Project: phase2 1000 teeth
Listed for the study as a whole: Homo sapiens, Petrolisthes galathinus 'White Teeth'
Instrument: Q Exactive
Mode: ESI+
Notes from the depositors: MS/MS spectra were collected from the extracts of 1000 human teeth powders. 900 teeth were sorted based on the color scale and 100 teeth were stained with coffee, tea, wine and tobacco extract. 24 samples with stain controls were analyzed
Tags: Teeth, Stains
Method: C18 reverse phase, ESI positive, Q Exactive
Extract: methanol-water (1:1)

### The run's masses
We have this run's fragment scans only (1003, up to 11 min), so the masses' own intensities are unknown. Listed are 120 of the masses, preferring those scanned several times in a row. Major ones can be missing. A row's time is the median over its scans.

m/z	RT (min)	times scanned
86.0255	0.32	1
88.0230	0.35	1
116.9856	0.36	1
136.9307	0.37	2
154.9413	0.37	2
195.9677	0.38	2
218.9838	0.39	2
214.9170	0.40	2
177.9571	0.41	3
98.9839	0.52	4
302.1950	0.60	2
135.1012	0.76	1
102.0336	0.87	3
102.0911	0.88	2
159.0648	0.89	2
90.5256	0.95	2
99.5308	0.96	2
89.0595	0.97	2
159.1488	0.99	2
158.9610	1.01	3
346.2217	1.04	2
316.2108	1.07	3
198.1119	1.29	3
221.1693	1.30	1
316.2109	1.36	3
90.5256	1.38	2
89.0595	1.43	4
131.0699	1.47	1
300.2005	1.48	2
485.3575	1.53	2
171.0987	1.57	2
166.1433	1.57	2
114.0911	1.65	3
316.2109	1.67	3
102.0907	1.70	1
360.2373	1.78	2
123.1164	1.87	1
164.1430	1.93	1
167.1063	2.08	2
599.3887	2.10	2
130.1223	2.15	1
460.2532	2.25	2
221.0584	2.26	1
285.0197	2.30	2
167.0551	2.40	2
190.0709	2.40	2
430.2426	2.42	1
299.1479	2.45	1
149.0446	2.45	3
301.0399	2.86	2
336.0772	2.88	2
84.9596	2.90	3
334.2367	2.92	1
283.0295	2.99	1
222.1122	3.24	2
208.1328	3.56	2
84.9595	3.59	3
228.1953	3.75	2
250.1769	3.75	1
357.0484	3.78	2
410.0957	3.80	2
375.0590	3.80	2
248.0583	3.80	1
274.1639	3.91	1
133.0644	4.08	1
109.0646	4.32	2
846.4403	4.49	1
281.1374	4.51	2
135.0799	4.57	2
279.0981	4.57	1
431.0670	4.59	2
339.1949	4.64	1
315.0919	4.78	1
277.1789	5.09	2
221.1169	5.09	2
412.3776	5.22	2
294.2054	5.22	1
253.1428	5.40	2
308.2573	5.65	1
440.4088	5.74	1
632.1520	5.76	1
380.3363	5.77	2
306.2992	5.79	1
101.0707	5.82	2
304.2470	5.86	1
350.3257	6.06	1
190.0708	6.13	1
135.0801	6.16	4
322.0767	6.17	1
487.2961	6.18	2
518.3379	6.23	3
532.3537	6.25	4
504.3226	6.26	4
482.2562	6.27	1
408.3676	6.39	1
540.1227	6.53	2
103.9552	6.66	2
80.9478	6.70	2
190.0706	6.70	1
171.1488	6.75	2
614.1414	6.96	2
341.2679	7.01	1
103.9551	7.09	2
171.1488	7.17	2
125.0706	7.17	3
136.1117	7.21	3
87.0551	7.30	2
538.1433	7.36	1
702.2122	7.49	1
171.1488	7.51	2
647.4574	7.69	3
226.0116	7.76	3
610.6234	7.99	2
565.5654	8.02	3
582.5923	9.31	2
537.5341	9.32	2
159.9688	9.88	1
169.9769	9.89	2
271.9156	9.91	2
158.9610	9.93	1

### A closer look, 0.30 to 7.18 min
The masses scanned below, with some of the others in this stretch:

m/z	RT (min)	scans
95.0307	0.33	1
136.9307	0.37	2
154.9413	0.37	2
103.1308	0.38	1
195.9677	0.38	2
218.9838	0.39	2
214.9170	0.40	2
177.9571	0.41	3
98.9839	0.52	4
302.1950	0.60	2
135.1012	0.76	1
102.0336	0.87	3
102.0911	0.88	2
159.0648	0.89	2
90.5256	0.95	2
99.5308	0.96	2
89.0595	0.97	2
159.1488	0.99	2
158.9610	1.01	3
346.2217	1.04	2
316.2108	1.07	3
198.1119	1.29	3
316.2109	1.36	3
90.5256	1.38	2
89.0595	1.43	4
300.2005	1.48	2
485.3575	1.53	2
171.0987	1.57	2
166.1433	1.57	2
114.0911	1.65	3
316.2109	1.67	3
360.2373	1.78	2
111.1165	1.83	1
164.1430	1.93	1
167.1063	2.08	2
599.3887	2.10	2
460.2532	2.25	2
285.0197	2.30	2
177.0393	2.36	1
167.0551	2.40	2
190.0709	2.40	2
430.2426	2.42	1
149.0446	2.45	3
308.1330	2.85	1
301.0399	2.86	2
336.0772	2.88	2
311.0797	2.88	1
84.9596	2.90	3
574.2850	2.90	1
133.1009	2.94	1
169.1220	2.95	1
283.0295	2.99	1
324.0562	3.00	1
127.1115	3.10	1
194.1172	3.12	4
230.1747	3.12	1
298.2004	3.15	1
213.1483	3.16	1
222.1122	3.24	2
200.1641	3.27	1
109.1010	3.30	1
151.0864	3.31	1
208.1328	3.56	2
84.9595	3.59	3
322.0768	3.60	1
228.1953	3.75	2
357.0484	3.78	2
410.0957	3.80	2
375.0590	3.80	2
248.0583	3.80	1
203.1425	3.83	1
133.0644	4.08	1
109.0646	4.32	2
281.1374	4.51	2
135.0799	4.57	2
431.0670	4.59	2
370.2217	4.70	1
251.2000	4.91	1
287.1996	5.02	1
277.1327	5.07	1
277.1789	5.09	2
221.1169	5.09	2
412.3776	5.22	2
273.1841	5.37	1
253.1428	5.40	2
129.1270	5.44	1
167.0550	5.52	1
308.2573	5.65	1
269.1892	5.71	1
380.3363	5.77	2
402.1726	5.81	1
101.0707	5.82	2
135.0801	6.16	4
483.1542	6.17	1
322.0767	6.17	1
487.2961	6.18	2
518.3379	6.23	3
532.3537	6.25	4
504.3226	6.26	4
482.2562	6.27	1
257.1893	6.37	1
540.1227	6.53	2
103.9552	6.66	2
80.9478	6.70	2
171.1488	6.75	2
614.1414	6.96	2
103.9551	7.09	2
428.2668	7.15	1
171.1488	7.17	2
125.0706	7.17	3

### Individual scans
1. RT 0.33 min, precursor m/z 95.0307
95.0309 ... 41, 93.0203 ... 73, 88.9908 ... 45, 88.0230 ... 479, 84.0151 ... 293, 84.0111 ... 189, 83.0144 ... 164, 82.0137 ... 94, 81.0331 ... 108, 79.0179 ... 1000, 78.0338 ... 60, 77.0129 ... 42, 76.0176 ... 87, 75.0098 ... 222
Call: No confident formula. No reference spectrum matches.

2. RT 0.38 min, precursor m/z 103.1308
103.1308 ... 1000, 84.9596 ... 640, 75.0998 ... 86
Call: Tentative composition C6H16N+. The selected precursor is its M+1 isotope peak.

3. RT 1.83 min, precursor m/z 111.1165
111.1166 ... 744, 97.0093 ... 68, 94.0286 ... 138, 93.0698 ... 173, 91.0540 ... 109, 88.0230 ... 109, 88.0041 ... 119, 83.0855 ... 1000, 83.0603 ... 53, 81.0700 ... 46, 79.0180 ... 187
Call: Ion formula C8H15+; adduct and structure open. Estimated probability 0.97.
Assigned peaks: 81.0700 C6H9+ | 83.0855 C6H11+ | 111.1166 precursor

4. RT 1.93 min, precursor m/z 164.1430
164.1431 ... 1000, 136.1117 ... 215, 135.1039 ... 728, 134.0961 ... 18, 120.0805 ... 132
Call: Likely formula C11H17N ([M+H]+, ion C11H18N+). Estimated probability 0.97. Class: Benzene and substituted derivatives.
Assigned peaks: 120.0805 C8H10N+ | 135.1039 C9H13N+• | 136.1117 C9H14N+ | 164.1431 precursor
Candidates for C11H17N [M+H]+, with the chance of each: N,N-diethyl-3-methylaniline, CCN(CC)c1cccc(C)c1 (48%) | N,N-diethyl-4-methylaniline, CCN(CC)c1ccc(C)cc1 (4%) | none of these (48%)

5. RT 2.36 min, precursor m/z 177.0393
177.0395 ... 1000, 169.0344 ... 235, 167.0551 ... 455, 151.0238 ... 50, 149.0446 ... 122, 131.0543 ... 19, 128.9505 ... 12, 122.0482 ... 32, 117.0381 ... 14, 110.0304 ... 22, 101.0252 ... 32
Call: Reads as siloxane background ion. Estimated probability 0.95.

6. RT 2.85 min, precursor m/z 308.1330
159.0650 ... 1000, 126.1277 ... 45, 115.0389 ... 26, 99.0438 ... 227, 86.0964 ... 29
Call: Ion formula C12H22NO8+; adduct and structure open. Estimated probability 0.99.
Assigned peaks: 99.0438 C5H7O2+ | 159.0650 C7H11O4+

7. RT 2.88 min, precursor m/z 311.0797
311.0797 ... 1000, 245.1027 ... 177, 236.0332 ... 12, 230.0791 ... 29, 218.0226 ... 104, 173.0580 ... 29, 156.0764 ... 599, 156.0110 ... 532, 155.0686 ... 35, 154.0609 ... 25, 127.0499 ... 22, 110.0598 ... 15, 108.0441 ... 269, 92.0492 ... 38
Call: Putatively Sulfadimethoxine (C12H14N4O4S, [M+H]+): COc1cc(NS(=O)(=O)c2ccc(N)cc2)nc(OC)n1.
Assigned peaks: 92.0492 C6H6N+ | 108.0441 C6H6NO+ | 110.0598 C6H8NO+ | 127.0499 C5H7N2O2+ | 154.0609 C6H8N3O2+ | 156.0110 C6H6NO2S+ | 156.0764 C6H10N3O2+ | 218.0226 C6H8N3O4S+ | 245.1027 C12H13N4O2+ | 311.0797 precursor

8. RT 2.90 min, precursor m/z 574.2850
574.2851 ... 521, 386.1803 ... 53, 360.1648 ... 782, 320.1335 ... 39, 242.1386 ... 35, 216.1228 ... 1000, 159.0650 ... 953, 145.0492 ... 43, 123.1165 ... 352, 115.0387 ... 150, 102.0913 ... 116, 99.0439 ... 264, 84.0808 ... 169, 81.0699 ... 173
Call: Tentative composition C27H44NO12+. Estimated probability 0.78.
Assigned peaks: 81.0699 C6H9+ | 84.0808 C5H10N+ | 99.0439 C5H7O2+ | 102.0913 C5H12NO+ | 115.0387 C5H7O3+ | 123.1165 C9H15+ | 145.0492 C6H9O4+ | 159.0650 C7H11O4+ | 216.1228 C10H18NO4+ | 360.1648 C16H26NO8+ | 386.1803 C18H28NO8+ | 574.2851 precursor

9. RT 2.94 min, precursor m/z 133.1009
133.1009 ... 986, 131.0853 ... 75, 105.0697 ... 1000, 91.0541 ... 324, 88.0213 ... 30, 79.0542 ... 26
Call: Ion formula C10H13+; adduct and structure open. Estimated probability 1.00.
Assigned peaks: 91.0541 C7H7+ | 105.0697 C8H9+ | 133.1009 precursor

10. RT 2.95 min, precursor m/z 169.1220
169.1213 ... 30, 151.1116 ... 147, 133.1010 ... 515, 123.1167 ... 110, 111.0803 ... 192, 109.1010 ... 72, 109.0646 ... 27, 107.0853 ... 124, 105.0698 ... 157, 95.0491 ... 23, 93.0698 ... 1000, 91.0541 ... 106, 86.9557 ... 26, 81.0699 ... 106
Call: Likely formula C10H16O2 ([M+H]+, ion C10H17O2+). Estimated probability 0.85.
Assigned peaks: 81.0699 C6H9+ | 91.0541 C7H7+ | 93.0698 C7H9+ | 105.0698 C8H9+ | 107.0853 C8H11+ | 109.1010 C8H13+ | 111.0803 C7H11O+ | 123.1167 C9H15+ | 133.1010 C10H13+ | 151.1116 C10H15O+ | 169.1213 precursor

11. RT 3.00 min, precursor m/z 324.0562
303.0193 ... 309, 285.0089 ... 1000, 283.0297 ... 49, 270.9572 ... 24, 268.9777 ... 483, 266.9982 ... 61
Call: Reads as siloxane background ion. Estimated probability 0.95.

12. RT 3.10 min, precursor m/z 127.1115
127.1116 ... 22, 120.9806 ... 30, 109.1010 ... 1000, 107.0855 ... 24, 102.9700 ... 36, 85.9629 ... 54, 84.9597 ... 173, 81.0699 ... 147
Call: Ion formula C8H15O+; adduct and structure open. Estimated probability 0.99.
Assigned peaks: 81.0699 C6H9+ | 109.1010 C8H13+ | 127.1116 precursor

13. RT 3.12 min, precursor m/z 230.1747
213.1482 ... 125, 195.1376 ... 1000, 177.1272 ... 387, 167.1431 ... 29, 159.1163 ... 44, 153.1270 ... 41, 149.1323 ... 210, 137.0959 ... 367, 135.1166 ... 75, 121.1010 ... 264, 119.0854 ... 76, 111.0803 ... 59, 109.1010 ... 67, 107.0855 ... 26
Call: Likely formula C12H20O3 ([M+NH4]+, ion C12H24NO3+). Estimated probability 0.97. Class: Lactones.
Assigned peaks: 109.1010 C8H13+ | 111.0803 C7H11O+ | 119.0854 C9H11+ | 121.1010 C9H13+ | 135.1166 C10H15+ | 137.0959 C9H13O+ | 149.1323 C11H17+ | 153.1270 C10H17O+ | 159.1163 C12H15+ | 177.1272 C12H17O+ | 195.1376 C12H19O2+ | 213.1482 C12H21O3+

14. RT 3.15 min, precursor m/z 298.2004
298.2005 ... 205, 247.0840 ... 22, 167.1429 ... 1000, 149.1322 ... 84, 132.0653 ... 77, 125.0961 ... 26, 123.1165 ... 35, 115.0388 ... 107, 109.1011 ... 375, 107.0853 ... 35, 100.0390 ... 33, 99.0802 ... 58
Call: Tentative composition C16H28NO4+. Estimated probability 0.85.
Assigned peaks: 99.0802 C6H11O+ | 109.1011 C8H13+ | 115.0388 C5H7O3+ | 132.0653 C5H10NO3+ | 149.1322 C11H17+ | 167.1429 C11H19O+ | 298.2005 precursor

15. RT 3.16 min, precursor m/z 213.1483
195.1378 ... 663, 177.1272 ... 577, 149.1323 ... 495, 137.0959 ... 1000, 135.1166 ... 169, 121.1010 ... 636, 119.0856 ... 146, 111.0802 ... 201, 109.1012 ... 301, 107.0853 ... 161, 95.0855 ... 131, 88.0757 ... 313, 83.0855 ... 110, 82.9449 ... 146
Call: Elutes with scan 13, and the two masses fit one molecule, C12H20O3, as [M+NH4]+ there and [M+H]+ here. That would make the ion C12H21O3+.
Assigned peaks: 83.0855 C6H11+ | 95.0855 C7H11+ | 107.0853 C8H11+ | 109.1012 C8H13+ | 111.0802 C7H11O+ | 119.0856 C9H11+ | 121.1010 C9H13+ | 135.1166 C10H15+ | 137.0959 C9H13O+ | 149.1323 C11H17+ | 177.1272 C12H17O+ | 195.1378 C12H19O2+

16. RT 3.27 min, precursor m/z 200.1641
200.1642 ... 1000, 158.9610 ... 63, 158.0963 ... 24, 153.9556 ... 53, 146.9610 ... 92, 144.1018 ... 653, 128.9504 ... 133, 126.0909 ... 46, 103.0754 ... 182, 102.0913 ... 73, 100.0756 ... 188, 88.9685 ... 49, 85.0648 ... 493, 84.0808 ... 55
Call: Ion formula C11H22NO2+; adduct and structure open. Estimated probability 0.95.
Assigned peaks: 84.0808 C5H10N+ | 85.0648 C5H9O+ | 100.0756 C5H10NO+ | 102.0913 C5H12NO+ | 103.0754 C5H11O2+ | 126.0909 C7H12NO+ | 144.1018 C7H14NO2+ | 200.1642 precursor

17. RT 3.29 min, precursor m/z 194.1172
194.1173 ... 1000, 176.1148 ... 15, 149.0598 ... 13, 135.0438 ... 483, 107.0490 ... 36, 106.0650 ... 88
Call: Ion formula C11H16NO2+; adduct and structure open. Estimated probability 0.99.
Assigned peaks: 106.0650 C7H8N+ | 107.0490 C7H7O+ | 135.0438 C8H7O2+ | 194.1173 precursor
Candidates for C11H16NO2 [M]+, with the chance of each: (4-carboxyphenyl)methyl-trimethylazanium, C[N+](C)(C)Cc1ccc(C(=O)O)cc1 (15%) | C[N+](C)(C)CC(=O)c1ccc(O)cc1 (in silico) (7%) | none of these (78%)

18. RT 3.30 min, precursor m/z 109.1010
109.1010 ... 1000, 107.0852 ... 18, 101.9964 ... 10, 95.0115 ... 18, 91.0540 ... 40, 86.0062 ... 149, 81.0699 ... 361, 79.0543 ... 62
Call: Ion formula C8H13+; adduct and structure open. Estimated probability 1.00.
Assigned peaks: 79.0543 C6H7+ | 81.0699 C6H9+ | 109.1010 precursor
Candidates for C8H14O [M+H-H2O]+, with the chance of each: bicyclo[4.2.0]octan-1-ol, OC12CCCCC1CC2 (7%) | 1-prop-1-enylcyclopentan-1-ol, CC=CC1(O)CCCC1 (3%) | none of these (90%)

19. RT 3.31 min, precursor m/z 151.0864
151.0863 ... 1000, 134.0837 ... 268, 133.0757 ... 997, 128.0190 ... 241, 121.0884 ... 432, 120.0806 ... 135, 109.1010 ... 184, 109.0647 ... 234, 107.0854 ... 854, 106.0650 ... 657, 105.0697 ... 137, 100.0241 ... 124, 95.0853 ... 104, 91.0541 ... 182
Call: Likely formula C8H10N2O ([M+H]+, ion C8H11N2O+). Estimated probability 0.98. Class: Benzene and substituted derivatives.
Assigned peaks: 91.0541 C7H7+ | 95.0853 C7H11+ | 106.0650 C7H8N+ | 109.0647 C7H9O+ | 133.0757 C8H9N2+ | 134.0837 C8H10N2+• | 151.0863 precursor
Candidates for C8H10N2O [M+H]+, with the chance of each: N-(2,6-dimethylphenyl)nitrous amide, Cc1cccc(C)c1NN=O (21%) | N,N-Dimethyl-4-nitrosoaniline, CN(C)c1ccc(N=O)cc1 (7%) | N-(2,4-dimethylphenyl)nitrous amide, Cc1ccc(NN=O)c(C)c1 (4%) | none of these (68%)

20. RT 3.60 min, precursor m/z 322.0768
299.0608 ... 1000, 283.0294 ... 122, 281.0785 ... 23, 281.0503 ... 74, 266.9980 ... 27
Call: Reads as siloxane background ion. Estimated probability 0.95.

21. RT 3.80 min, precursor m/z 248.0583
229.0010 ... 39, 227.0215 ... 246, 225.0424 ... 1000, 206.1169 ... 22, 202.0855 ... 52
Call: Reads as siloxane background ion. Estimated probability 0.95.

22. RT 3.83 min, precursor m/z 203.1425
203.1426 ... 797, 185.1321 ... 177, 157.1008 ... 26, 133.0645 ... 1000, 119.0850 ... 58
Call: Ion formula C14H19O+; adduct and structure open. Estimated probability 0.99.
Assigned peaks: 119.0850 C9H11+ | 133.0645 C9H9O+ | 185.1321 C14H17+ | 203.1426 precursor

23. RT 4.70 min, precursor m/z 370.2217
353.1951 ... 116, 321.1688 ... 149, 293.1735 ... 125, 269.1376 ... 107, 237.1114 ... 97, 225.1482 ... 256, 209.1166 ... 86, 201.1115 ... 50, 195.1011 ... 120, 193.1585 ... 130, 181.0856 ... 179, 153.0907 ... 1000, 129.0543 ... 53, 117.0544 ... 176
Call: Likely formula C19H28O6 ([M+NH4]+, ion C19H32NO6+). Estimated probability 0.96.
Assigned peaks: 117.0544 C5H9O3+ | 129.0543 C6H9O3+ | 153.0907 C9H13O2+ | 181.0856 C10H13O3+ | 193.1585 C13H21O+ | 195.1011 C11H15O3+ | 201.1115 C10H17O4+ | 209.1166 C12H17O3+ | 225.1482 C13H21O3+ | 237.1114 C13H17O4+ | 269.1376 C14H21O5+ | 293.1735 C17H25O4+ | 321.1688 C18H25O5+ | 353.1951 C19H29O6+

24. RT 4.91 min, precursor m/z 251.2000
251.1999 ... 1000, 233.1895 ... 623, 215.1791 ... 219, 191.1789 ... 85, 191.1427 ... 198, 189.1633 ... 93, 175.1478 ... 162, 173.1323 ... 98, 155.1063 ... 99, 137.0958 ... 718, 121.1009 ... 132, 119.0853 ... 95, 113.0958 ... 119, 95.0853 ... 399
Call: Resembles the [M+H-H2O]+ spectrum of 5-hydroxyculmorin (CC1(C)C(O)CCC2(C)C3C(O)CC2(C)C(O)C31, m/z 237.1849); the precursor differs by +CH2. (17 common, 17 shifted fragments) Ion formula C16H27O2+. Probably one more CH2 (methylated form or homolog); the site is not known. The scaffold is a hypothesis.
Assigned peaks: 95.0853 C7H11+ | 113.0958 C7H13O+ | 119.0853 C9H11+ | 121.1009 C9H13+ | 137.0958 C9H13O+ | 173.1323 C13H17+ | 175.1478 C13H19+ | 189.1633 C14H21+ | 191.1789 C14H23+ | 215.1791 C16H23+ | 233.1895 C16H25O+ | 251.1999 precursor

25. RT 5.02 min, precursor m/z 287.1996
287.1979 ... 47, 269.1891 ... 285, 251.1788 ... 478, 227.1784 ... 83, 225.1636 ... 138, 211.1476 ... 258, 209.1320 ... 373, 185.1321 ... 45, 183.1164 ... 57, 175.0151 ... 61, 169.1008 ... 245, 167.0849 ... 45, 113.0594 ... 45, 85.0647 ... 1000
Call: Ion formula C19H27O2+; adduct and structure open. Estimated probability 0.99.
Assigned peaks: 85.0647 C5H9O+ | 113.0594 C6H9O2+ | 169.1008 C13H13+ | 183.1164 C14H15+ | 185.1321 C14H17+ | 209.1320 C16H17+ | 211.1476 C16H19+ | 225.1636 C17H21+ | 227.1784 C17H23+ | 251.1788 C19H23+ | 269.1891 C19H25O+ | 287.1979 precursor

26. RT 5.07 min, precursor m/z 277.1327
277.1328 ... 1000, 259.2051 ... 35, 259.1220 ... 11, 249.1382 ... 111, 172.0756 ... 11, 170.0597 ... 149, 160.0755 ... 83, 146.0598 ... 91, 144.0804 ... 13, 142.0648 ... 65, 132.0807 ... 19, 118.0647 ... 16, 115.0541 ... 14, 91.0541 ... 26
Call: Ion formula C18H17N2O+; adduct and structure open. Estimated probability 1.00.
Assigned peaks: 91.0541 C7H7+ | 115.0541 C9H7+ | 118.0647 C8H8N+ | 132.0807 C9H10N+ | 142.0648 C10H8N+ | 144.0804 C10H10N+ | 146.0598 C9H8NO+ | 160.0755 C10H10NO+ | 170.0597 C11H8NO+ | 172.0756 C11H10NO+ | 249.1382 C17H17N2+ | 259.1220 C18H15N2+ | 277.1328 precursor

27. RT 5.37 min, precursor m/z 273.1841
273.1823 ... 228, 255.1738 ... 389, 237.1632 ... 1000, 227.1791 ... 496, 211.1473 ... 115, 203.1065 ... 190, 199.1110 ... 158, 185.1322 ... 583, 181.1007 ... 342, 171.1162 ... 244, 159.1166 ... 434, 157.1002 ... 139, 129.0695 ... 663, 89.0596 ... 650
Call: Ion formula C18H25O2+; adduct and structure open. Estimated probability 1.00.
Assigned peaks: 129.0695 C10H9+ | 157.1002 C12H13+ | 159.1166 C12H15+ | 171.1162 C13H15+ | 185.1322 C14H17+ | 199.1110 C14H15O+ | 203.1065 C13H15O2+ | 211.1473 C16H19+ | 227.1791 C17H23+ | 237.1632 C18H21+ | 255.1738 C18H23O+ | 273.1823 precursor

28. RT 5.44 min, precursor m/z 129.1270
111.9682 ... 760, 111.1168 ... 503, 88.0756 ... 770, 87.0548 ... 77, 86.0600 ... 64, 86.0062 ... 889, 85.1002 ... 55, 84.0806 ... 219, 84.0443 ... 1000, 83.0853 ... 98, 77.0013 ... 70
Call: Losses from the precursor: H2O to 111.1168. Small ions: 111.1168 C8H15+, 84.0806 C5H10N+, 83.0853 C6H11+. No confident formula. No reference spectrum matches.

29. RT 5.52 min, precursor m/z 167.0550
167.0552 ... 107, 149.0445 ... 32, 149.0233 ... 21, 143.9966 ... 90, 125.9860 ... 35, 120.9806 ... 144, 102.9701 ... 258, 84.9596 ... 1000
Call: Likely formula C6H6N4O2 ([M+H]+, ion C6H7N4O2+). Some main peaks are unassigned, so the spectrum may be mixed.

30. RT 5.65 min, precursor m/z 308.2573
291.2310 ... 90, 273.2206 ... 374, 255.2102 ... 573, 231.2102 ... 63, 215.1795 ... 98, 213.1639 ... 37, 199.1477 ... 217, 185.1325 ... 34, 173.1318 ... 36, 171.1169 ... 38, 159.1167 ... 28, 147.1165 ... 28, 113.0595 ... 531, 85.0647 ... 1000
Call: Likely formula C19H30O2 ([M+NH4]+, ion C19H34NO2+). Estimated probability 0.95.
Assigned peaks: 85.0647 C5H9O+ | 113.0595 C6H9O2+ | 215.1795 C16H23+ | 231.2102 C17H27+ | 255.2102 C19H27+ | 273.2206 C19H29O+ | 291.2310 C19H31O2+
Candidates for C19H30O2 [M+NH4]+, with the chance of each: Androsterone, CC12CCC3C(CCC4CC(O)CCC43C)C1CCC2=O (11%) | 3-Hydroxyandrostan-16-one, CC12CCC3C(CCC4CC(O)CCC43C)C1CC(=O)C2 (11%) | none of these (78%)

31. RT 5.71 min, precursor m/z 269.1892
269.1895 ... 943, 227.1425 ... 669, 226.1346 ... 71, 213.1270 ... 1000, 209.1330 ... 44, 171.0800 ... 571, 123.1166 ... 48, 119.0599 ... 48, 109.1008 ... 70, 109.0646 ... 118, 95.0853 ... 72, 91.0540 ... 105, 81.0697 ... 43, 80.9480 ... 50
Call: Ion formula C19H25O+; adduct and structure open. Estimated probability 0.99.
Assigned peaks: 81.0697 C6H9+ | 91.0540 C7H7+ | 95.0853 C7H11+ | 109.0646 C7H9O+ | 109.1008 C8H13+ | 123.1166 C9H15+ | 171.0800 C12H11O+ | 209.1330 C16H17+ | 213.1270 C15H17O+ | 227.1425 C16H19O+ | 269.1895 precursor

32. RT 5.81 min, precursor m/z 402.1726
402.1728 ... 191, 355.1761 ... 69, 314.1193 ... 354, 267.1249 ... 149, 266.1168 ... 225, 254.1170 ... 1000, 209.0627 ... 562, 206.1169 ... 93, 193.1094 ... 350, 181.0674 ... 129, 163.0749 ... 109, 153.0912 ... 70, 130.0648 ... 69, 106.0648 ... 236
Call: Tentative composition C22H28NO4S+. Estimated probability 0.57.
Assigned peaks: 106.0648 C7H8N+ | 130.0648 C9H8N+ | 153.0912 C9H13O2+ | 163.0749 C10H11O2+ | 181.0674 C10H13OS+ | 193.1094 C11H15NO2+• | 206.1169 C12H16NO2+ | 209.0627 C11H13O2S+ | 254.1170 C16H16NO2+ | 266.1168 C17H16NO2+ | 267.1249 C17H17NO2+• | 314.1193 C18H20NO2S+ | 402.1728 precursor

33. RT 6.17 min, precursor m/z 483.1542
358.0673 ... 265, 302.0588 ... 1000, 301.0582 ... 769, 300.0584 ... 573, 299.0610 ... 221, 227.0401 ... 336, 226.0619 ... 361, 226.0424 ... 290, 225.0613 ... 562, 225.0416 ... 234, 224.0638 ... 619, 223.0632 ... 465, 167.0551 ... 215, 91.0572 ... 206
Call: No confident formula. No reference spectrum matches.

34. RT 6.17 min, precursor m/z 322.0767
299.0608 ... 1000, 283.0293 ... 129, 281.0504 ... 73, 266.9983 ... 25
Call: Reads as siloxane background ion. Estimated probability 0.95.

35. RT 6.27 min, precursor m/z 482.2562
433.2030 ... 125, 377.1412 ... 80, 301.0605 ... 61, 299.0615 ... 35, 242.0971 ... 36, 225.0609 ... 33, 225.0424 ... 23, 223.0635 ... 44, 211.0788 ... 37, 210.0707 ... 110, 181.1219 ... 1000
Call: Candidate ion formulas, none certain: C25H40NO6S+ 0.53. The first would be C25H39NO6S as [M+H]+. If C25H40NO6S+: assigned product ions: 433.2030 C24H33O5S+, 223.0635 C8H15O5S+, 181.1219 C11H17O2+. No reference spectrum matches.

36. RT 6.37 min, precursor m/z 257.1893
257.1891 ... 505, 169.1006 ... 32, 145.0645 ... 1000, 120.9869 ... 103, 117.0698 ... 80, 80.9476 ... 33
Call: Ion formula C18H25O+; adduct and structure open. Estimated probability 0.98.
Assigned peaks: 117.0698 C9H9+ | 145.0645 C10H9O+ | 257.1891 precursor

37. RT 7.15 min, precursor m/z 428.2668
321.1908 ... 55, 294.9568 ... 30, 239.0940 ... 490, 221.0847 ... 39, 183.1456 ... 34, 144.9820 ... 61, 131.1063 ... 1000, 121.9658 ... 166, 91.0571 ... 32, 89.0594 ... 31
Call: Small ions: 131.1063 C7H15O2+. Candidate ion formulas, none certain: C19H42NO7S+ 0.11. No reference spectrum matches.

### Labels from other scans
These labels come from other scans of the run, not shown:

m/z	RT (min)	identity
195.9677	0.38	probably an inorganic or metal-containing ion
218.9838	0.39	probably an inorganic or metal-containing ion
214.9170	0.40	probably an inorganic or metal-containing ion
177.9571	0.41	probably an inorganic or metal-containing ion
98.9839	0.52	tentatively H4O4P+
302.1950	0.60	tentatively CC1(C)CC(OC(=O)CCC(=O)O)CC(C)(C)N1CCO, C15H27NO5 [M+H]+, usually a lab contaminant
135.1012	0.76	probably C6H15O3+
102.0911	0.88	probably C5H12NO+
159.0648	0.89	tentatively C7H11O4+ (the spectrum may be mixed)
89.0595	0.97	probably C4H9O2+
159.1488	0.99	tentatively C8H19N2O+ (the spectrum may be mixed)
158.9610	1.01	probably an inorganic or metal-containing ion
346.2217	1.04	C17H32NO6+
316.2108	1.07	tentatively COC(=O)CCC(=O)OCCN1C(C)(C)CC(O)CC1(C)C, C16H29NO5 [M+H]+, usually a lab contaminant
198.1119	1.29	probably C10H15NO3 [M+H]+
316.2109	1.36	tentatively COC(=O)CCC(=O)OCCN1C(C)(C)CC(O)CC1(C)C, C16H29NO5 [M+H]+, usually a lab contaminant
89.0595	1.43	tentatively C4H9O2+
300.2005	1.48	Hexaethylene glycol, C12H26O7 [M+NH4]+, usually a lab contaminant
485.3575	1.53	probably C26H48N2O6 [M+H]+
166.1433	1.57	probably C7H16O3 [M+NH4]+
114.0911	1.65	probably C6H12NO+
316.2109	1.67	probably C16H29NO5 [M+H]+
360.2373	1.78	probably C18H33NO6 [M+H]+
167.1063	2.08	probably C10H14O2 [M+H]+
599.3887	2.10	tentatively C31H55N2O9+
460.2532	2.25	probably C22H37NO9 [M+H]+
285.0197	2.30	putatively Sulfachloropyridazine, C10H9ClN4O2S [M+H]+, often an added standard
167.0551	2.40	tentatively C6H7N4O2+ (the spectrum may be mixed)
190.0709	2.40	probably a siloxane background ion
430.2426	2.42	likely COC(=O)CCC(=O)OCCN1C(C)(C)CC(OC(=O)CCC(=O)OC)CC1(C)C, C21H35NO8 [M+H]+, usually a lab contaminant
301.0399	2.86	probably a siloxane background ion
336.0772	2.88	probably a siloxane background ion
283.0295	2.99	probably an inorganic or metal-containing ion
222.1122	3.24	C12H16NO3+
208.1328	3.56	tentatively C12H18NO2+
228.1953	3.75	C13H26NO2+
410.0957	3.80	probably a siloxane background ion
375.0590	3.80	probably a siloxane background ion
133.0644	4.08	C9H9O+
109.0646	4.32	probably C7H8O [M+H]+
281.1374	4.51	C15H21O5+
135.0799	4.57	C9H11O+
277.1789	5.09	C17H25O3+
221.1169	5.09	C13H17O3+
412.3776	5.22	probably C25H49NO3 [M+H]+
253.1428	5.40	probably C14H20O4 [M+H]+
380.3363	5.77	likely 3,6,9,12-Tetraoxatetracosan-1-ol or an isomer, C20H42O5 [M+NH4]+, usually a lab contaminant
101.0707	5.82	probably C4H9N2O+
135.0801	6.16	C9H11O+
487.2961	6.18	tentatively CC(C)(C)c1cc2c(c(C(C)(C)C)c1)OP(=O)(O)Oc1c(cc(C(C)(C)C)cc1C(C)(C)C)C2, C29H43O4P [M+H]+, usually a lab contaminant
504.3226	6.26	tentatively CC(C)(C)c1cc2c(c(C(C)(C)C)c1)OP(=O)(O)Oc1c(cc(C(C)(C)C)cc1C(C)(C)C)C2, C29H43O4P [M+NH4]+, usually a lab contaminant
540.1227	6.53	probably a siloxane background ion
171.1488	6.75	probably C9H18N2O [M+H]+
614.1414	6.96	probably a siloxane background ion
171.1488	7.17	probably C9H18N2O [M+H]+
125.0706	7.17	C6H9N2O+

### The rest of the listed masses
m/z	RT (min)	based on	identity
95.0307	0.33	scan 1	unassigned
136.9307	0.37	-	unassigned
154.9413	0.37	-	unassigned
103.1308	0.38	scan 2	perhaps an isotope peak of C6H16N+
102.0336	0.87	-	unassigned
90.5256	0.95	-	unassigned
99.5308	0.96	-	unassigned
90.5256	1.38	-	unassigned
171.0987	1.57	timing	probably [M+Na]+ of the molecule that gives 166.1433 (C7H16O3)
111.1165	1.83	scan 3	C8H15+
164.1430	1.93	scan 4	probably C11H17N [M+H]+
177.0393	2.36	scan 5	probably a siloxane background ion
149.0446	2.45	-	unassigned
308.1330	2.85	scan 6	C12H22NO8+
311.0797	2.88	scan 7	putatively Sulfadimethoxine, C12H14N4O4S [M+H]+, often an added standard
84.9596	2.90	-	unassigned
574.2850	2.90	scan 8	tentatively C27H44NO12+
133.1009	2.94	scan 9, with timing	probably [M+H-2H2O]+ of the molecule that gives 169.1220 (C10H16O2)
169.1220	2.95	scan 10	probably C10H16O2 [M+H]+
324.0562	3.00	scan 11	probably a siloxane background ion
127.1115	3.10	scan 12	C8H15O+
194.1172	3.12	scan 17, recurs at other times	C11H16NO2+ (perhaps background, or a peak's tail)
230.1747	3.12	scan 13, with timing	probably [M+NH4]+ of the molecule that gives 213.1483 (C12H20O3)
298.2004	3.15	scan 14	tentatively C16H28NO4+
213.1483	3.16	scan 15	probably C12H20O3 [M+H]+
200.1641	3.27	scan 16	C11H22NO2+
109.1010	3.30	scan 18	C8H13+
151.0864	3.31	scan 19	probably C8H10N2O [M+H]+
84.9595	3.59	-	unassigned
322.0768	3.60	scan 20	probably a siloxane background ion
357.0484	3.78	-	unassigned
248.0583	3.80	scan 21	probably a siloxane background ion
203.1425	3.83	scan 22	C14H19O+
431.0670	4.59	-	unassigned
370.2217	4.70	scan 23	probably C19H28O6 [M+NH4]+
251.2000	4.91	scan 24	C16H27O2+
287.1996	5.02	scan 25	C19H27O2+
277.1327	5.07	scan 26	C18H17N2O+
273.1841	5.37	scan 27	C18H25O2+
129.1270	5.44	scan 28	unassigned
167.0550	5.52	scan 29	probably C6H6N4O2 [M+H]+ (the spectrum may be mixed)
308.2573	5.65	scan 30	probably C19H30O2 [M+NH4]+
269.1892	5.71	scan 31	C19H25O+
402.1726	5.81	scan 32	tentatively C22H28NO4S+
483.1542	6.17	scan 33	unassigned
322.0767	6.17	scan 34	probably a siloxane background ion
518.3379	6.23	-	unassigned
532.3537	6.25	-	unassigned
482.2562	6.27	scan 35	unassigned
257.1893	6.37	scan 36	C18H25O+
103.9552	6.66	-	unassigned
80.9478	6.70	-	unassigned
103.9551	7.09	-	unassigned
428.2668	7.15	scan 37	unassigned

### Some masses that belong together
- At 1.57 min, 2 masses probably come from one molecule, C7H16O3: 166.1433 [M+NH4]+ and 171.0987 [M+Na]+.
- At 2.95 min, 2 masses probably come from one molecule, C10H16O2: 169.1220 [M+H]+ and 133.1009 [M+H-2H2O]+.
- At 3.16 min, 2 masses probably come from one molecule, C12H20O3: 213.1483 [M+H]+ and 230.1747 [M+NH4]+.